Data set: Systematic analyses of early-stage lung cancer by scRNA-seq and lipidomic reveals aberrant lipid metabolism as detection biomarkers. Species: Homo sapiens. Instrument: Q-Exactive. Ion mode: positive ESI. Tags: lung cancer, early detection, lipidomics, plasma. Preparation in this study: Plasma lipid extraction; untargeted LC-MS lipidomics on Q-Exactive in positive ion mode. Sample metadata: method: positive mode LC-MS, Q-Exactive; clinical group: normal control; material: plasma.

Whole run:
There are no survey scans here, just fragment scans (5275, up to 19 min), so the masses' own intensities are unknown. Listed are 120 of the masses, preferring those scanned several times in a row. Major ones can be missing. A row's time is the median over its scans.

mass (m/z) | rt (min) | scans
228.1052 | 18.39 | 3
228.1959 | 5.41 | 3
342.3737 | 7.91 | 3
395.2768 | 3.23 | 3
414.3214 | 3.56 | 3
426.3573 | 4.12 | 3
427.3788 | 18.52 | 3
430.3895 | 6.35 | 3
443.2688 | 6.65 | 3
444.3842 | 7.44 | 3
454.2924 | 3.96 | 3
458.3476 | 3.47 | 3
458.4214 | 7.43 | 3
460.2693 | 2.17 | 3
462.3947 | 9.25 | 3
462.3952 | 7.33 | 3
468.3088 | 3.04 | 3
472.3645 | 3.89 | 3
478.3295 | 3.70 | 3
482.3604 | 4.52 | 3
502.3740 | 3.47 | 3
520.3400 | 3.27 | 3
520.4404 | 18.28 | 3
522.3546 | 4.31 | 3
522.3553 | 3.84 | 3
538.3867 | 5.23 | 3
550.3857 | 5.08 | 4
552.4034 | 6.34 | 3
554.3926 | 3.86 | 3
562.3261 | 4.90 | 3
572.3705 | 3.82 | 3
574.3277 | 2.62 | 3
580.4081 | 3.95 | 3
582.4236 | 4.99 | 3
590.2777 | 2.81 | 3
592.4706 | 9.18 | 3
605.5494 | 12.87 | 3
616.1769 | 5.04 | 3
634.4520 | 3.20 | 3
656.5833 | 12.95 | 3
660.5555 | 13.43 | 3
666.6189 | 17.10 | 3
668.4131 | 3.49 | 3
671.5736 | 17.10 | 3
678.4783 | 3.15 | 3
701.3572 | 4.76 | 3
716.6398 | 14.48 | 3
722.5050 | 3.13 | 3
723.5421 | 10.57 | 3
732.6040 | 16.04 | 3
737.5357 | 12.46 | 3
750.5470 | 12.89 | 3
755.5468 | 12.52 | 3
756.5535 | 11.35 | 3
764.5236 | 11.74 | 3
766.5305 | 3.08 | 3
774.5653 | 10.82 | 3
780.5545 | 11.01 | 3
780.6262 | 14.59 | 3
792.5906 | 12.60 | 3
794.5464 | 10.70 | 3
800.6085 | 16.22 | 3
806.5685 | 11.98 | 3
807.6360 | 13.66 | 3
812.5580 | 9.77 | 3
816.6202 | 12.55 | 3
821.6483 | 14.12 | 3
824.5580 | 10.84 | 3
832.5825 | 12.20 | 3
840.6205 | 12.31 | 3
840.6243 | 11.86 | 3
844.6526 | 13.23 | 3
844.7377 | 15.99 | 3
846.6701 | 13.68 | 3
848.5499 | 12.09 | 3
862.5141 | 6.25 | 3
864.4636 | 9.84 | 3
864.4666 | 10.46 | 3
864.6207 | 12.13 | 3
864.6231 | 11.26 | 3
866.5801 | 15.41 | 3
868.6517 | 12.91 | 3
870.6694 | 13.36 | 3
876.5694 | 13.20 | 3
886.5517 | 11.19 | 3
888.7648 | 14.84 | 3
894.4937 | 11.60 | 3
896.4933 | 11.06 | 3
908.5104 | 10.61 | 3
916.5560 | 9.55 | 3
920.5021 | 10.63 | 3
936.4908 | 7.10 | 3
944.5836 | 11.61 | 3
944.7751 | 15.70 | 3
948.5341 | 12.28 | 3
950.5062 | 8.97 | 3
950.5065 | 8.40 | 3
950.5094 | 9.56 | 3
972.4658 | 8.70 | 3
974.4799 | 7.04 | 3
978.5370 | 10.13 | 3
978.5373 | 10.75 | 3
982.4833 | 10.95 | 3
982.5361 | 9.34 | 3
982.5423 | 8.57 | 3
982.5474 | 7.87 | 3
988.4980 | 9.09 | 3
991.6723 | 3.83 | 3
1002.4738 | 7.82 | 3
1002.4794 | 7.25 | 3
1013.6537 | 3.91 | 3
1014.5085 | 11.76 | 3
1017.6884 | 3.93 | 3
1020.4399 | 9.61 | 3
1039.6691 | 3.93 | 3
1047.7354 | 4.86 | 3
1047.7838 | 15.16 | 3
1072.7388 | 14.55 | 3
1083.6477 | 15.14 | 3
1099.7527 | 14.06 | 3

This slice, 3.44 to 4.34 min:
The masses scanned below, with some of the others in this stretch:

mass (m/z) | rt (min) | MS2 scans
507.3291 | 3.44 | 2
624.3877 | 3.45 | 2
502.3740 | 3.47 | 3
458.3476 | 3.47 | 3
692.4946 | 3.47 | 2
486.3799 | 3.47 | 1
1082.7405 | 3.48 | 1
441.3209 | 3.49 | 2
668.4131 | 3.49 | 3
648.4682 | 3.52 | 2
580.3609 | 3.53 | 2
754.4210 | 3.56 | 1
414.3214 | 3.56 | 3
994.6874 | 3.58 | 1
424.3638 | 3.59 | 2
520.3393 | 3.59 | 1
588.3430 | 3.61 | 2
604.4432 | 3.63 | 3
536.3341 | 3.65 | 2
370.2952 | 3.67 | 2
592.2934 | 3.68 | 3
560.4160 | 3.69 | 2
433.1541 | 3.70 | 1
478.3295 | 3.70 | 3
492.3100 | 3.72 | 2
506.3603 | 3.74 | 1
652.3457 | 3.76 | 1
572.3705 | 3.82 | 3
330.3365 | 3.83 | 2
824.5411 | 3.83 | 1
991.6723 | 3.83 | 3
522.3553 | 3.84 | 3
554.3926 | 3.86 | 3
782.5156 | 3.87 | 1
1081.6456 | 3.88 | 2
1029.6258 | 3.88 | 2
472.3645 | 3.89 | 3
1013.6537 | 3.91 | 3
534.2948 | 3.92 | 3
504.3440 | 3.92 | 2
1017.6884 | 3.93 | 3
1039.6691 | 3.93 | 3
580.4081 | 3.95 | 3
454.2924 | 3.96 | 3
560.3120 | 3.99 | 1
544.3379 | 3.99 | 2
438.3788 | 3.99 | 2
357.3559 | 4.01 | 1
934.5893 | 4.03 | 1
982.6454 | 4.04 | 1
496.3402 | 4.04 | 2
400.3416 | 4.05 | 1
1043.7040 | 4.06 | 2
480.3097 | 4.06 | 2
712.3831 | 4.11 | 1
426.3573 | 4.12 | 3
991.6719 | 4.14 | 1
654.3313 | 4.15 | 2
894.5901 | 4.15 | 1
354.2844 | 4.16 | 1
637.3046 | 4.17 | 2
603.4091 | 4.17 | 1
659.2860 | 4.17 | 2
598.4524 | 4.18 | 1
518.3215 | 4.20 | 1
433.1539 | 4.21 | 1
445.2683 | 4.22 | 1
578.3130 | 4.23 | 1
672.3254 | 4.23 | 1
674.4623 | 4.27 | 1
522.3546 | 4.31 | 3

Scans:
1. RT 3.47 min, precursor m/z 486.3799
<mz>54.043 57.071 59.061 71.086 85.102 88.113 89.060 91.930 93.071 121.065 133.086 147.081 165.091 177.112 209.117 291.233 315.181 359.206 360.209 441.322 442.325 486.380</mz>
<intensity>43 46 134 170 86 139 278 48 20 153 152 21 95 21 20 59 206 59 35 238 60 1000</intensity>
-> Ion formula C27H52NO6+; adduct and structure open.
Peaks:
486.380 C27H52NO6+ (precursor)
441.322 C25H45O6+
315.181 C16H27O6+
209.117 C12H17O3+
165.091 C10H13O2+
147.081 C10H11O+
121.065 C8H9O+
93.071 C7H9+
85.102 C6H13+
71.086 C5H11+
57.071 C4H9+

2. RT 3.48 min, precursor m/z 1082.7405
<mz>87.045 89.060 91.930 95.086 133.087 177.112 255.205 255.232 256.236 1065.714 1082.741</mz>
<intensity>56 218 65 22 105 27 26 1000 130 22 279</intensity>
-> By mass alone: 89.060 C4H9O2+, 87.045 C4H7O2+. Commonly read as 89.060 (polyethylene glycol unit), though other structures fit.

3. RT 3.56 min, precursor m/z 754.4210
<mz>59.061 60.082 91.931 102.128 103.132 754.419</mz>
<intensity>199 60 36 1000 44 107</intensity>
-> By mass alone: 102.128 C6H16N+, 60.082 C3H10N+, 59.061 C2H7N2+.

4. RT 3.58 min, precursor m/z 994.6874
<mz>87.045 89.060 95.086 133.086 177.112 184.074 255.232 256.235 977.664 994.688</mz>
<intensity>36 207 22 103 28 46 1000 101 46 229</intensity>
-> Tentatively CCCCCCCCCCCCCC(=O)OCCOCCOCCOCCOCCOCCOCCOCCOCCOCCOCCOCCOCCOCCOCCOCCOCCO or a related isomer (C48H96O19, [M+NH4]+).
Peaks:
994.688 C48H100NO19+ (precursor)
977.664 C48H97O19+
255.232 C16H31O2+
133.086 C6H13O3+
89.060 C4H9O2+

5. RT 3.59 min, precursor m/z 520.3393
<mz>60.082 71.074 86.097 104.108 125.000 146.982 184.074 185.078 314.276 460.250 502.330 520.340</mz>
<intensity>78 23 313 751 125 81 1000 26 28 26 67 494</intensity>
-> Likely formula C26H50NO7P ([M+H]+, ion C26H51NO7P+).
Peaks:
520.340 C26H51NO7P+ (precursor)
502.330 C26H49NO6P+
184.074 C5H15NO4P+
125.000 C2H6O4P+
104.108 C5H14NO+
86.097 C5H12N+
60.082 C3H10N+

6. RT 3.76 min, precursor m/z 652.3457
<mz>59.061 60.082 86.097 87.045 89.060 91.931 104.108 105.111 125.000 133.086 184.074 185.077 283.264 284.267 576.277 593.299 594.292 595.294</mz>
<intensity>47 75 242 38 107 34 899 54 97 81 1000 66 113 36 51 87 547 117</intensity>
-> By mass alone: 104.108 C5H14NO+, 89.060 C4H9O2+, 86.097 C5H12N+, 60.082 C3H10N+. Commonly read as 104.108 (choline), though other structures fit.

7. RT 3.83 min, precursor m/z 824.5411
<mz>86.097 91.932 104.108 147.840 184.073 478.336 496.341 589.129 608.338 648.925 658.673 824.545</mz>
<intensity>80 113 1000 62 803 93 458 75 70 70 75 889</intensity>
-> Tentative composition C45H79NO10P+.
Peaks:
824.545 C45H79NO10P+ (precursor)
608.338 C32H51NO8P+
496.341 C24H51NO7P+
184.073 C5H15NO4P+
104.108 C5H14NO+
86.097 C5H12N+
Chance of each structure:
CCCCCC(=O)OCC(COP(=O)([O-])OCC[N+](C)(C)C)OC(=O)CCC(=O)OC1CCC2(C)C(=CCC3C2CCC2(C)C(C(C)CCCC(C)C)CCC32)C1 as [M+H]+, p=0.17
CCCCCC(=O)OC(COC(=O)CCC(=O)OC1CCC2(C)C(=CCC3C2CCC2(C)C(C(C)CCCC(C)C)CCC32)C1)COP(=O)([O-])OCC[N+](C)(C)C as [M+H]+, p=0.06
PC(DiMe(9,3)/MonoMe(9,5)), CCCCCc1cc(C)c(CCCCCCCCC(=O)OC(COC(=O)CCCCCCCCc2oc(CCC)c(C)c2C)COP(=O)(O)OCC[N+](C)(C)C)o1 as [M]+, p=0.04
PC(MonoMe(9,5)/DiMe(9,3)), CCCCCc1cc(C)c(CCCCCCCCC(=O)OCC(COP(=O)(O)OCC[N+](C)(C)C)OC(=O)CCCCCCCCc2oc(CCC)c(C)c2C)o1 as [M]+, p=0.04
not listed, p=0.69

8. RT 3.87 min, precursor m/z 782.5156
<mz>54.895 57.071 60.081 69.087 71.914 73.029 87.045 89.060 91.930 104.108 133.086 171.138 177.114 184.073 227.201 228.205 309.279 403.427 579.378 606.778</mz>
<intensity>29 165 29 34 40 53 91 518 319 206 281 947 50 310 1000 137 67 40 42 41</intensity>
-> By mass alone: 104.108 C5H14NO+, 89.060 C4H9O2+, 87.045 C4H7O2+, 73.029 C3H5O2+, 57.071 C4H9+. Commonly read as 104.108 (choline), 89.060 (polyethylene glycol unit), though other structures fit.

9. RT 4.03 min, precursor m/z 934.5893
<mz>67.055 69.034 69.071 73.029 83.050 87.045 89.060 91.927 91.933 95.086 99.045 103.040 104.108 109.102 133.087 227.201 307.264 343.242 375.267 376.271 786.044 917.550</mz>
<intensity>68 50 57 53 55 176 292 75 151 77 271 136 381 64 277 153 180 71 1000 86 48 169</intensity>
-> By mass alone: 109.102 C8H13+, 104.108 C5H14NO+, 103.040 C4H7O3+, 95.086 C7H11+, 89.060 C4H9O2+, 87.045 C4H7O2+, 73.029 C3H5O2+, 69.071 C5H9+, 67.055 C5H7+. Commonly read as 104.108 (choline), 89.060 (polyethylene glycol unit), though other structures fit.

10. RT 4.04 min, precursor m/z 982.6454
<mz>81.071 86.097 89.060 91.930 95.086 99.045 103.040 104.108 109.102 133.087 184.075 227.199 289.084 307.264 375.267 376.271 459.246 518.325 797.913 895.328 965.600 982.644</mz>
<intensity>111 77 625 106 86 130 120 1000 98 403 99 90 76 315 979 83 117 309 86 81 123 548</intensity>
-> By mass alone: 109.102 C8H13+, 104.108 C5H14NO+, 103.040 C4H7O3+, 95.086 C7H11+, 89.060 C4H9O2+, 86.097 C5H12N+, 81.071 C6H9+. Commonly read as 104.108 (choline), 89.060 (polyethylene glycol unit), though other structures fit.

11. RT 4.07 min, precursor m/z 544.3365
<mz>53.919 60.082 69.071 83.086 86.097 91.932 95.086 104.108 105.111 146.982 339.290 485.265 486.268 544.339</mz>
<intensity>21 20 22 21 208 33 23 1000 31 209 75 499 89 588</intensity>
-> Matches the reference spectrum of LPC 18:1: C26H52NO7P, ion [M+Na]+.
Peaks:
544.339 C26H52NNaO7P+ (precursor)
485.265 C23H43NaO7P+
146.982 C2H5NaO4P+
104.108 C5H14NO+
95.086 C7H11+
86.097 C5H12N+
83.086 C6H11+

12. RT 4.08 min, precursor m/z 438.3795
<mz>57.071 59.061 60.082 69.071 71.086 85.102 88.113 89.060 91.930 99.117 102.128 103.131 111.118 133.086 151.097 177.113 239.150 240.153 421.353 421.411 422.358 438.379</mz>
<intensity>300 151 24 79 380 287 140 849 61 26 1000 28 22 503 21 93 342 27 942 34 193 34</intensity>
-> Ion formula C23H52NO6+; adduct and structure open. Likely class: Organooxygen compounds.
Peaks:
438.379 C23H52NO6+ (precursor)
421.353 C23H49O6+
239.150 C10H23O6+
85.102 C6H13+
71.086 C5H11+
69.071 C5H9+
57.071 C4H9+

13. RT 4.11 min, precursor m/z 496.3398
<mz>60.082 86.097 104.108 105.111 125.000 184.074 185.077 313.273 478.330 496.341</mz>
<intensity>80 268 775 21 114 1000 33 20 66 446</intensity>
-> LPC 16:0, C24H50NO7P, [M+H]+; lysophosphatidylcholine by its class-specific fragments.
Peaks:
496.341 C24H51NO7P+ (precursor)
478.330 C24H49NO6P+
184.074 C5H15NO4P+
125.000 C2H6O4P+
104.108 C5H14NO+
86.097 C5H12N+
60.082 C3H10N+

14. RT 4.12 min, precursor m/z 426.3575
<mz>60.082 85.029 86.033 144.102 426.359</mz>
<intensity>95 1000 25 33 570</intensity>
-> Ion formula C25H48NO4+; adduct and structure open. Likely class: Fatty Acyls.
Peaks:
426.359 C25H48NO4+ (precursor)
85.029 C4H5O2+
60.082 C3H10N+

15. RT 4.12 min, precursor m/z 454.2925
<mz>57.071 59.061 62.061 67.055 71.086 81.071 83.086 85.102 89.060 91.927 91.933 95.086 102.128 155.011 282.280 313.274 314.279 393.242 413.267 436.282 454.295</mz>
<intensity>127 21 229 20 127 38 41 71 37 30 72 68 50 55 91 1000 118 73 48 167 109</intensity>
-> lysophosphatidylethanolamine; LPE 16:0; C21H44NO7P; [M+H]+.
Peaks:
454.295 C21H45NO7P+ (precursor)
436.282 C21H43NO6P+
413.267 C19H42O7P+
393.242 C19H38O6P+
313.274 C19H37O3+
282.280 C18H36NO+
155.011 C3H8O5P+
102.128 C6H16N+
95.086 C7H11+
85.102 C6H13+
83.086 C6H11+
71.086 C5H11+
62.061 C2H8NO+
57.071 C4H9+

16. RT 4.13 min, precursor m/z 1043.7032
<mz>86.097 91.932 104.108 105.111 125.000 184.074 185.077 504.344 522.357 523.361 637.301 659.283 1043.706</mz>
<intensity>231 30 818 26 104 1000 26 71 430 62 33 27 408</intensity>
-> Elutes with scan 11, and together they fit one molecule, C26H52NO7P, as [M+Na]+ there and [2M+H]+ here. That would make the ion C52H105N2O14P2+.
Peaks:
1043.706 C52H105N2O14P2+ (precursor)
184.074 C5H15NO4P+
125.000 C2H6O4P+
104.108 C5H14NO+
86.097 C5H12N+

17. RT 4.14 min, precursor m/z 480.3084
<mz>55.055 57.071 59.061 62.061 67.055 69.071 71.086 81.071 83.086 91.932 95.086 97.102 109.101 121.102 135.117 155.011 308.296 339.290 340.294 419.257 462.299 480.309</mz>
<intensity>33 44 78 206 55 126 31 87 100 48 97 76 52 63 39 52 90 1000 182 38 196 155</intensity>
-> [M+H]+ of LPE 18:1, C23H46NO7P (rule-based lipid annotation).
Peaks:
480.309 C23H47NO7P+ (precursor)
462.299 C23H45NO6P+
339.290 C21H39O3+
308.296 C20H38NO+
155.011 C3H8O5P+
121.102 C9H13+
109.101 C8H13+
97.102 C7H13+
95.086 C7H11+
83.086 C6H11+
81.071 C6H9+
69.071 C5H9+
67.055 C5H7+
62.061 C2H8NO+
57.071 C4H9+

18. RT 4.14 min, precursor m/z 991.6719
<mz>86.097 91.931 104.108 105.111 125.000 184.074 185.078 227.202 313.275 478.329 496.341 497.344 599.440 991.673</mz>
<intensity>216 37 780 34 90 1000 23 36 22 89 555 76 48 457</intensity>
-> Ion formula C48H101N2O14P2+; adduct and structure open. Likely class: Glycerophospholipids.
Peaks:
991.673 C48H101N2O14P2+ (precursor)
184.074 C5H15NO4P+
125.000 C2H6O4P+
104.108 C5H14NO+
86.097 C5H12N+

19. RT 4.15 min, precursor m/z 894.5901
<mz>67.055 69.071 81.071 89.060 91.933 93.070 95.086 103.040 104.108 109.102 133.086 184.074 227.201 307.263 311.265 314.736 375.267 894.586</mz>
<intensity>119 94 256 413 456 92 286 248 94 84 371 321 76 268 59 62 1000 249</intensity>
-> By mass alone: 109.102 C8H13+, 104.108 C5H14NO+, 103.040 C4H7O3+, 95.086 C7H11+, 93.070 C7H9+, 89.060 C4H9O2+, 81.071 C6H9+, 69.071 C5H9+, 67.055 C5H7+. Commonly read as 89.060 (polyethylene glycol unit), though other structures fit.

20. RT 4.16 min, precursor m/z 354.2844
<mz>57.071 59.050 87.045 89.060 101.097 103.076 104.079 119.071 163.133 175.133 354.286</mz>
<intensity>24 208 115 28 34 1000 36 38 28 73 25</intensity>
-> Likely formula C17H36O6 ([M+NH4]+, ion C17H40NO6+). Likely class: Organooxygen compounds.
Peaks:
354.286 C17H40NO6+ (precursor)
175.133 C9H19O3+
103.076 C5H11O2+
87.045 C4H7O2+
59.050 C3H7O+
Chance of each structure for C17H36O6 [M+NH4]+:
CCCCOCCOCCOCOCCOCCOCCCC, p=0.42
not listed, p=0.58

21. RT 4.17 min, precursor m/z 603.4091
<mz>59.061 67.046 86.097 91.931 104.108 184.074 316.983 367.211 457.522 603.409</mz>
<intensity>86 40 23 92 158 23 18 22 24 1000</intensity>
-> By mass alone: 104.108 C5H14NO+, 86.097 C5H12N+, 59.061 C2H7N2+. Commonly read as 104.108 (choline), though other structures fit.

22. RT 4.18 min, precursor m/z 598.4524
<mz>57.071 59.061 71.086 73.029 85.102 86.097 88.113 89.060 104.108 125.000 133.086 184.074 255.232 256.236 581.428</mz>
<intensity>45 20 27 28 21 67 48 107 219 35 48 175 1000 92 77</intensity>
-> Ion formula C30H64NO10+; adduct and structure open.
Peaks:
581.428 C30H61O10+
255.232 C16H31O2+
133.086 C6H13O3+
89.060 C4H9O2+
57.071 C4H9+

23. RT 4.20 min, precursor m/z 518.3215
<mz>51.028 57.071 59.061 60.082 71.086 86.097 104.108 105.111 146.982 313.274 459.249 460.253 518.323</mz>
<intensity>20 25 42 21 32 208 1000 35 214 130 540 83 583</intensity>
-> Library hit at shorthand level: LPC 16:0 | C24H50NO7P | [M+Na]+.
Peaks:
518.323 C24H50NNaO7P+ (precursor)
459.249 C21H41NaO7P+
313.274 C19H37O3+
146.982 C2H5NaO4P+
104.108 C5H14NO+
86.097 C5H12N+
71.086 C5H11+
60.082 C3H10N+
57.071 C4H9+

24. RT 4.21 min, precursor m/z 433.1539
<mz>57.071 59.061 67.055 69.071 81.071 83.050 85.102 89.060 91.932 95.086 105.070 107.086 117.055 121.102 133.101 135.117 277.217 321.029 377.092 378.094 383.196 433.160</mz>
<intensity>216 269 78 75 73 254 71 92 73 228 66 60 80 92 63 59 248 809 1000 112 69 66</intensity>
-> Mass differences fit C4H8 to 377.092. By mass alone: 135.117 C10H15+, 121.102 C9H13+, 117.055 C5H9O3+, 107.086 C8H11+, 105.070 C8H9+, 95.086 C7H11+, 89.060 C4H9O2+, 85.102 C6H13+, 81.071 C6H9+, 69.071 C5H9+, 67.055 C5H7+, 59.061 C2H7N2+, 57.071 C4H9+. Tentative formulas, best first: C20H25N4O5S+ 0.10.

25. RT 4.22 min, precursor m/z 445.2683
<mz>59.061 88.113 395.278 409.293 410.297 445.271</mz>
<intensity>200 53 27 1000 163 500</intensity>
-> Mass differences fit HCl to 409.293. By mass alone: 88.113 C5H14N+, 59.061 C2H7N2+.

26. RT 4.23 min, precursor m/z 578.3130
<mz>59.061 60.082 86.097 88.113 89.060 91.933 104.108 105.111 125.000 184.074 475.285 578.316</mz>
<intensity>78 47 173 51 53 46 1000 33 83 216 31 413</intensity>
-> By mass alone: 104.108 C5H14NO+, 89.060 C4H9O2+, 88.113 C5H14N+, 86.097 C5H12N+, 59.061 C2H7N2+. Commonly read as 104.108 (choline), though other structures fit.

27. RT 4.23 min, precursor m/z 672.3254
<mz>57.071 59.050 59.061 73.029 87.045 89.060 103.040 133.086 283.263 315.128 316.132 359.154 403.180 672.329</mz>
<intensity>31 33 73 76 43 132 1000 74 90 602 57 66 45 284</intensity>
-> By mass alone: 103.040 C4H7O3+, 89.060 C4H9O2+, 73.029 C3H5O2+, 59.061 C2H7N2+. Tentative formulas, best first: C32H50NO14+ 0.16.

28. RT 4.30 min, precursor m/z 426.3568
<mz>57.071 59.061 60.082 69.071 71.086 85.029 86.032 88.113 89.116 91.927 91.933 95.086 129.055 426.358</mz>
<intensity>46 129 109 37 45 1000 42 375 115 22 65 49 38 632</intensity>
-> Level 3: C25H47NO4 | [M+H]+ | CAR 18:1 or isomer.
Peaks:
426.358 C25H48NO4+ (precursor)
95.086 C7H11+
85.029 C4H5O2+
71.086 C5H11+
69.071 C5H9+
60.082 C3H10N+
57.071 C4H9+

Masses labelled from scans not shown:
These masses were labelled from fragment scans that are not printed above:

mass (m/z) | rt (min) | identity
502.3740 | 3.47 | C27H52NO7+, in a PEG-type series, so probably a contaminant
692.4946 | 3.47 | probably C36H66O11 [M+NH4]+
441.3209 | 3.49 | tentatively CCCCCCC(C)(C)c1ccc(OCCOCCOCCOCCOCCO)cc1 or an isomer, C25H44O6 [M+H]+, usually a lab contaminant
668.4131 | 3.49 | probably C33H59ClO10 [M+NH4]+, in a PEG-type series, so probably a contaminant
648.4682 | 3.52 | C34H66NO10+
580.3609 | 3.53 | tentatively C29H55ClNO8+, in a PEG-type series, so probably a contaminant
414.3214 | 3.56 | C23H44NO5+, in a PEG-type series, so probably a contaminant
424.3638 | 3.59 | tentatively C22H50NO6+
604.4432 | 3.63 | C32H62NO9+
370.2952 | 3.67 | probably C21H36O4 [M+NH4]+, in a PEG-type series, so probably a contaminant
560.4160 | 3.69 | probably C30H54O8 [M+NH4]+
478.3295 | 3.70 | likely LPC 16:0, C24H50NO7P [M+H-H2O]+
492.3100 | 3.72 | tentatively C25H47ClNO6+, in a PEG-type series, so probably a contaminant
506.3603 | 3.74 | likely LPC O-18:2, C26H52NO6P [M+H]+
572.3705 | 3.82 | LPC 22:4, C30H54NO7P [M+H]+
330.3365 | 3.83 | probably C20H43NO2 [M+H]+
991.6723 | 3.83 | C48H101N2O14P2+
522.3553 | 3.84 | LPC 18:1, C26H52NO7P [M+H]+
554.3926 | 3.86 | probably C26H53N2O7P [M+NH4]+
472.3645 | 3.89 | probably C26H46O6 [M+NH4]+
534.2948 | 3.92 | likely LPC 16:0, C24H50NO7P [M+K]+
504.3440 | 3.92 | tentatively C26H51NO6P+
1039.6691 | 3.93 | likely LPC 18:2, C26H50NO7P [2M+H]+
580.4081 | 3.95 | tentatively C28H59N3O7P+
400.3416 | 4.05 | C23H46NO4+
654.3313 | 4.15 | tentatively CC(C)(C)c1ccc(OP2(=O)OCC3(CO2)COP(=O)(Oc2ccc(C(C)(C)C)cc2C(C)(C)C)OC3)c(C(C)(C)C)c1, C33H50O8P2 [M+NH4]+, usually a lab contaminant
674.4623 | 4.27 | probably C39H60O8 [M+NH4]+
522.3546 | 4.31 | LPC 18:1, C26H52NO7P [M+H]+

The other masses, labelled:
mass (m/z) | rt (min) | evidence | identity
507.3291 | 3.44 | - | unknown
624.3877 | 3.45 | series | likely a PEG-type polymer or detergent, one of a series with steps of C2H4O
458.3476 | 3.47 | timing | probably [M+NH4]+ of the molecule that gives 441.3209 (tentatively CCCCCCC(C)(C)c1ccc(OCCOCCOCCOCCOCCO)cc1 or an isomer), usually a lab contaminant
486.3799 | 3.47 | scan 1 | C27H52NO6+
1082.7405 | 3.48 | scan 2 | unknown
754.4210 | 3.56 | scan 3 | unknown
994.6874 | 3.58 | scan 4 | tentatively CCCCCCCCCCCCCC(=O)OCCOCCOCCOCCOCCOCCOCCOCCOCCOCCOCCOCCOCCOCCOCCOCCOCCO or an isomer, C48H96O19 [M+NH4]+, usually a lab contaminant
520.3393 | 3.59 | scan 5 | probably C26H50NO7P [M+H]+
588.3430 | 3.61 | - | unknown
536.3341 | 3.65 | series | likely a PEG-type polymer or detergent, one of a series with steps of C2H4O
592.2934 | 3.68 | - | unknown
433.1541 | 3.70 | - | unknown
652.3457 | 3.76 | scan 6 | unknown
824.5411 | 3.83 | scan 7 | tentatively C45H79NO10P+
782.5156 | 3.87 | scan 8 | unknown
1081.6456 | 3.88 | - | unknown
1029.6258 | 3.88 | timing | probably [2M+K]+ of the molecule that gives 534.2948 (likely LPC 16:0)
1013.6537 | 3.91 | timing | probably [2M+Na]+ of the molecule that gives 534.2948 (likely LPC 16:0)
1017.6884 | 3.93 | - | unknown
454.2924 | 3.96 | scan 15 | LPE 16:0, C21H44NO7P [M+H]+
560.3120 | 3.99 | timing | probably [M+K]+ of the molecule that gives 544.3379 (putatively LPC 18:1)
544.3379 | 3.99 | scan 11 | putatively LPC 18:1, C26H52NO7P [M+Na]+
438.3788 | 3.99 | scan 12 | C23H52NO6+
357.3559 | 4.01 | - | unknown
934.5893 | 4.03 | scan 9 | unknown
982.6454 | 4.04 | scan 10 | unknown
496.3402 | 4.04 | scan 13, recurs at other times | LPC 16:0, C24H50NO7P [M+H]+ (perhaps background, or a peak's tail)
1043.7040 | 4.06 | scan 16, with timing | probably [2M+H]+ of the molecule that gives 544.3379 (putatively LPC 18:1)
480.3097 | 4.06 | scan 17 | LPE 18:1, C23H46NO7P [M+H]+
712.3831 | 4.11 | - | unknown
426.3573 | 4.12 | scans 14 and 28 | tentatively CAR 18:1 or an isomer, C25H47NO4 [M+H]+
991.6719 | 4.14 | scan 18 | C48H101N2O14P2+
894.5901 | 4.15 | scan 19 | unknown
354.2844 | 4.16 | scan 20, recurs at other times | probably C17H36O6 [M+NH4]+ (perhaps background, or a peak's tail)
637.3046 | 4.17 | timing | probably [M+H]+ of the molecule that gives 654.3313 (C33H50O8P2), usually a lab contaminant
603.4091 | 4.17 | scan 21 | unknown
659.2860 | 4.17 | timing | probably [M+Na]+ of the molecule that gives 654.3313 (C33H50O8P2), usually a lab contaminant
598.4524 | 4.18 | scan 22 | C30H64NO10+
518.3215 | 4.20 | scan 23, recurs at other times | putatively LPC 16:0, C24H50NO7P [M+Na]+ (perhaps background, or a peak's tail)
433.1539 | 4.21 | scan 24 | unknown
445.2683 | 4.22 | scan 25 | unknown
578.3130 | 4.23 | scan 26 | unknown
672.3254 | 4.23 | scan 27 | unknown

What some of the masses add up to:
- At 3.49 min, 2 masses probably come from one molecule, tentatively CCCCCCC(C)(C)c1ccc(OCCOCCOCCOCCOCCO)cc1 or an isomer (C25H44O6), usually a lab contaminant: 441.3209 [M+H]+ and 458.3476 [M+NH4]+.
- At 3.92 min, 3 masses probably come from one molecule, likely LPC 16:0 (C24H50NO7P): 534.2948 [M+K]+, 1013.6537 [2M+Na]+ and 1029.6258 [2M+K]+.
- At 3.99 min, 3 masses probably come from one molecule, putatively LPC 18:1 (C26H52NO7P): 544.3379 [M+Na]+, 560.3120 [M+K]+ and 1043.7040 [2M+H]+.
- At 4.15 min, 3 masses probably come from one molecule, tentatively CC(C)(C)c1ccc(OP2(=O)OCC3(CO2)COP(=O)(Oc2ccc(C(C)(C)C)cc2C(C)(C)C)OC3)c(C(C)(C)C)c1 (C33H50O8P2), usually a lab contaminant: 654.3313 [M+NH4]+, 637.3046 [M+H]+ and 659.2860 [M+Na]+.